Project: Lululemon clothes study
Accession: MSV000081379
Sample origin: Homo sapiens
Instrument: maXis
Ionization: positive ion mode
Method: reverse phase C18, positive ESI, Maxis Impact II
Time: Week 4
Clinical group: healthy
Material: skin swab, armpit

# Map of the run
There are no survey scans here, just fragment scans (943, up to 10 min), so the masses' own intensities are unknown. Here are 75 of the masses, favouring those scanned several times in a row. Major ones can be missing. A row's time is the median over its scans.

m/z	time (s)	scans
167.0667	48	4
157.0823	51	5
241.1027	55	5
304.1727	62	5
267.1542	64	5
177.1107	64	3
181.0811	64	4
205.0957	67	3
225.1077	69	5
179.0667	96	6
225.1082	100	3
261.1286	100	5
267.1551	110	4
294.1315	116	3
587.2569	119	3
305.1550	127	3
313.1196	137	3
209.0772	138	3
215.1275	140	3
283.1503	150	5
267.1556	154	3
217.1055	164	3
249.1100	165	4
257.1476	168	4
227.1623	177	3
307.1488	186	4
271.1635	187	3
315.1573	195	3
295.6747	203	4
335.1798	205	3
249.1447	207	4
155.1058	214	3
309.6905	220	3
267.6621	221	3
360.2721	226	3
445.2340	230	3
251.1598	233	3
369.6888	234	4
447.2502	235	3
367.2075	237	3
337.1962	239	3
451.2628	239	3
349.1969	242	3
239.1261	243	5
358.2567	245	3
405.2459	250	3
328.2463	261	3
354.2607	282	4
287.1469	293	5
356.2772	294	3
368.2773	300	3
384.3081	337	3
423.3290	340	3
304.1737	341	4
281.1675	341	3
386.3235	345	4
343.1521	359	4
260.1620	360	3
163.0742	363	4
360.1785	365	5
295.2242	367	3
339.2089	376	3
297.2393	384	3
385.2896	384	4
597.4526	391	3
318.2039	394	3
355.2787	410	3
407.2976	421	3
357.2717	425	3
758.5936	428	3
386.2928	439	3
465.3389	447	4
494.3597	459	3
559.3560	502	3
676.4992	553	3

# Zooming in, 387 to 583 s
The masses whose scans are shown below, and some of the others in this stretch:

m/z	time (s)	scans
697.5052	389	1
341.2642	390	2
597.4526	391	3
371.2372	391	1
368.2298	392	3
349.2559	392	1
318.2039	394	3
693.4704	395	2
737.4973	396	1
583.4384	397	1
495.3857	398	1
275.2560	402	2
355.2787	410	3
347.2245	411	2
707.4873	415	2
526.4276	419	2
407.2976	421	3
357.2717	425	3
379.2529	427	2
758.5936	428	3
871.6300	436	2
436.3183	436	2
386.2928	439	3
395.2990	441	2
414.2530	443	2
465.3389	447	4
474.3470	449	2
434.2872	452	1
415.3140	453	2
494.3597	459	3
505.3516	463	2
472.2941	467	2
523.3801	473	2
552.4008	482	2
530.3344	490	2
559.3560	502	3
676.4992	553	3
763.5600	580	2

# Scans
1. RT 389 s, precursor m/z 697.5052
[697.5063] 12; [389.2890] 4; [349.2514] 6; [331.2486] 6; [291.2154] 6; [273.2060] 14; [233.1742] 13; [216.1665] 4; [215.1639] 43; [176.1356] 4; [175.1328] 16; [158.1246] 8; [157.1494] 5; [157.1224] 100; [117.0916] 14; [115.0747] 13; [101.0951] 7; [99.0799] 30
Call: Best ion formula, uncertain: C36H73O12+. (p = 0.71).
Structure candidates, most likely first:
  C=CCOCC(C)OCC(C)OCC(C)OCC(C)OCC(C)OCC(C)OCC(C)OCC(C)OCC(C)OCC(C)OCC(C)O as [M+H]+ (in silico) (0.13)
  PPG (12), CC(O)COC(C)COC(C)COC(C)COC(C)COC(C)COC(C)COC(C)COC(C)COC(C)COC(C)COC(C)CO as [M+H-H2O]+ (0.03)
  C=CCOC(C)COC(C)COC(C)COC(C)COC(C)COC(C)COC(C)COC(C)COC(C)COC(C)COC(C)CO as [M+H]+ (in silico) (0.03)
  other (0.81)

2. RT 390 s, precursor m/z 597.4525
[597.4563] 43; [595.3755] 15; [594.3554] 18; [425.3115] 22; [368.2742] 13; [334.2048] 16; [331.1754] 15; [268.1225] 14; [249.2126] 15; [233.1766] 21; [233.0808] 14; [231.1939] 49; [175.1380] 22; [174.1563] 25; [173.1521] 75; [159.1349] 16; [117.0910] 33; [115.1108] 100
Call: Best ion formula, uncertain: C31H65O10+.

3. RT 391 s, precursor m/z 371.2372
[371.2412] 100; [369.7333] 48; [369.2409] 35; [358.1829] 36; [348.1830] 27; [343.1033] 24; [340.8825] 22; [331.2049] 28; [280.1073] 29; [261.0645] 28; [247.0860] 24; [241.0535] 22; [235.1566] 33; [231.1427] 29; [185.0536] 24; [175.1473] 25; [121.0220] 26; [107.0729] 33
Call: Ion formula C18H36NaO6+; adduct and structure open. This ion alone may not settle the call. Much of the strong signal is not assigned to this ion.

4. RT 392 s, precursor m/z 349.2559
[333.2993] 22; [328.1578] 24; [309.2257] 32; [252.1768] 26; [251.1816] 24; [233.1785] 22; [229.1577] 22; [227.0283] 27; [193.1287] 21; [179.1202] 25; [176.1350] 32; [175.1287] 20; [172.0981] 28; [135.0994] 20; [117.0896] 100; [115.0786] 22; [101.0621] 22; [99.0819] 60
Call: Ion formula C18H37O6+; adduct and structure open. A better scan would help confirm this. Much of the strong signal is not assigned to this ion.

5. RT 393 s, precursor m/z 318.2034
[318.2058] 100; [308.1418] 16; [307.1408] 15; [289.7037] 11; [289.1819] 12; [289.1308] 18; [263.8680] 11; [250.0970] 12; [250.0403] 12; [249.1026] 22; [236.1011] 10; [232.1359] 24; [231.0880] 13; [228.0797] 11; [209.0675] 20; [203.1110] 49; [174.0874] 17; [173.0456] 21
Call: Best ion formula, uncertain: C19H28NO3+. A better scan would help confirm this. Much of the strong signal is not assigned to this ion.

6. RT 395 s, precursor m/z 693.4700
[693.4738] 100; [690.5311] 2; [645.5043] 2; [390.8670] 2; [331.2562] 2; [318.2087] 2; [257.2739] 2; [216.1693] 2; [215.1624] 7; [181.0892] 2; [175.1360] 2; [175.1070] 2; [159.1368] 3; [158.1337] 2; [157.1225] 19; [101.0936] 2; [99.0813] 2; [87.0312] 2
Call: Best ion formula, uncertain: C34H70NaO12+. This ion alone may not settle the call. (p = 0.67)

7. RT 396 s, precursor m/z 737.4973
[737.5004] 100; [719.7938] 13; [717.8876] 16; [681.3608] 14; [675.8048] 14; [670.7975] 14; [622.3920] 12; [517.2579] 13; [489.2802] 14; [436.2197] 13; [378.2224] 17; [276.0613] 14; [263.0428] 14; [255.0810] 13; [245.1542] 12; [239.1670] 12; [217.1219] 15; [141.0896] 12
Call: Best ion formula, uncertain: C36H74NaO13+. This ion alone may not settle the call.

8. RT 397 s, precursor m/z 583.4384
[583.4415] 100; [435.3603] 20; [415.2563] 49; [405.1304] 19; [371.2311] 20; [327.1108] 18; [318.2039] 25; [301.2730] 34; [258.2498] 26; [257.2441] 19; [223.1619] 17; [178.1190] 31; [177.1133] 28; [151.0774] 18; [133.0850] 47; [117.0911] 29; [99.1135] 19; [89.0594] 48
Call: Tentatively Polidocanol, CCCCCCCCCCCCOCCOCCOCCOCCOCCOCCOCCOCCOCCO or a related isomer (C30H62O10, [M+H]+).

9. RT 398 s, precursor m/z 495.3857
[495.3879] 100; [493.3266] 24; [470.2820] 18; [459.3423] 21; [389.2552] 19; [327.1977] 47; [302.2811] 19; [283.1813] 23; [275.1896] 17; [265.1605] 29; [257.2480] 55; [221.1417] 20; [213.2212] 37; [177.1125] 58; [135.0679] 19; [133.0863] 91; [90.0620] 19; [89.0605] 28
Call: Best ion formula, uncertain: C26H55O8+.

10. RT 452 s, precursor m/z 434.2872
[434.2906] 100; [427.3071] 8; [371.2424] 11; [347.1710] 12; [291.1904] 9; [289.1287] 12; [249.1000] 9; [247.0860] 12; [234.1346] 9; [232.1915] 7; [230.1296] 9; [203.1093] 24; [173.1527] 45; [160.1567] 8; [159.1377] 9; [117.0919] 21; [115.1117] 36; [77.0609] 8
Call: By mass alone: 160.1567 C6H18N5+, 77.0609 C3H9O2+.

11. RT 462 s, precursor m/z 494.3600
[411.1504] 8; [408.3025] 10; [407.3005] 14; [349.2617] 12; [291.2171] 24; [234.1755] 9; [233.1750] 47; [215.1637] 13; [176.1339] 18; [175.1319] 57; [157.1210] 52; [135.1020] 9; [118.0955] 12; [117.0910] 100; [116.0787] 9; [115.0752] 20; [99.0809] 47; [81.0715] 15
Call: By mass alone: 81.0715 C6H9+. Formula candidates: C25H53NO6P+ 0.36.

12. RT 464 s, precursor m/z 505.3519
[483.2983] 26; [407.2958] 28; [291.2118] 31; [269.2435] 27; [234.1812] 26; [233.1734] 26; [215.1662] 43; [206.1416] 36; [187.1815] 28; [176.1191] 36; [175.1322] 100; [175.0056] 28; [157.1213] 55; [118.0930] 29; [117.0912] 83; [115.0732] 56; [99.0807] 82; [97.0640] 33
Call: Best ion formula, uncertain: C30H49O6+. (p = 0.60)

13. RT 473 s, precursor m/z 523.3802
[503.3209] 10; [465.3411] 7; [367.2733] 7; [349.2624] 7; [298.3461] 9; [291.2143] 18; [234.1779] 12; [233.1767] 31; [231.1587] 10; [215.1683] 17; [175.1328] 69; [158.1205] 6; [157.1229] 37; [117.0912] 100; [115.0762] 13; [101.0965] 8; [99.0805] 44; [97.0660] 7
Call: Likely formula C27H54O9 ([M+H]+, ion C27H55O9+). (p = 0.85)

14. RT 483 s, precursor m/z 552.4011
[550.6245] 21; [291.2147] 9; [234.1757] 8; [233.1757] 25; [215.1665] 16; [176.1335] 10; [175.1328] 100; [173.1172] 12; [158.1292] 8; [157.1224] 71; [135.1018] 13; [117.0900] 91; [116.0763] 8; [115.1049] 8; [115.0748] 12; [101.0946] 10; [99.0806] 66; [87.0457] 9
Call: By mass alone: 87.0457 C4H7O2+. Formula candidates: C28H59NO7P+ 0.33.

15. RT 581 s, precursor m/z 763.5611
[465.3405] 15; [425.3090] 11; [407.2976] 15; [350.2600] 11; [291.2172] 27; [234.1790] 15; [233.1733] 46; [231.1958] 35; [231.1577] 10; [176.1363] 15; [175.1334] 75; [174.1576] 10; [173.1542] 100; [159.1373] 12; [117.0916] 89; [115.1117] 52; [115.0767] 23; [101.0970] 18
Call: Unknown.

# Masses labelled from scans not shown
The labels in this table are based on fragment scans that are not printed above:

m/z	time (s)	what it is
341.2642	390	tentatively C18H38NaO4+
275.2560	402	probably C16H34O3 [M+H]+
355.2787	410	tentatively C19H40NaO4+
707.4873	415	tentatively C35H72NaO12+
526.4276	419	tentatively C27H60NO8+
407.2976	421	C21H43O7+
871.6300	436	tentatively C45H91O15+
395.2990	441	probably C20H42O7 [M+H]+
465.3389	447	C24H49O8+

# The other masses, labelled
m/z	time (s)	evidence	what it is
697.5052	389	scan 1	tentatively C36H73O12+
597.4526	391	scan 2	tentatively C31H65O10+
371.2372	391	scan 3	probably C18H36NaO6+ (the spectrum may be mixed)
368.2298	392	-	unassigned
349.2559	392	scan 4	probably C18H37O6+ (the spectrum may be mixed)
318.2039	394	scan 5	tentatively C19H28NO3+ (the spectrum may be mixed)
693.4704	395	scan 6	tentatively C34H70NaO12+
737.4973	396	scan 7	tentatively C36H74NaO13+
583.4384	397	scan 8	tentatively Polidocanol or an isomer, C30H62O10 [M+H]+, usually a lab contaminant
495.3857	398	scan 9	tentatively C26H55O8+
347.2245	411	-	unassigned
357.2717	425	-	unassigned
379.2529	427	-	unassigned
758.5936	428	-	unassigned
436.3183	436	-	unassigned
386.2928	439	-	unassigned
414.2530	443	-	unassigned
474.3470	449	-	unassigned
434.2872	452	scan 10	unassigned
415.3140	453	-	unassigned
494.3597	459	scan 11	unassigned
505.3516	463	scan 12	tentatively C30H49O6+
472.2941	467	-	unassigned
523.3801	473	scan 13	probably C27H54O9 [M+H]+
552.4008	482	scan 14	unassigned
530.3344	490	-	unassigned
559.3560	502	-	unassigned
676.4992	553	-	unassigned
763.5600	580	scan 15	unassigned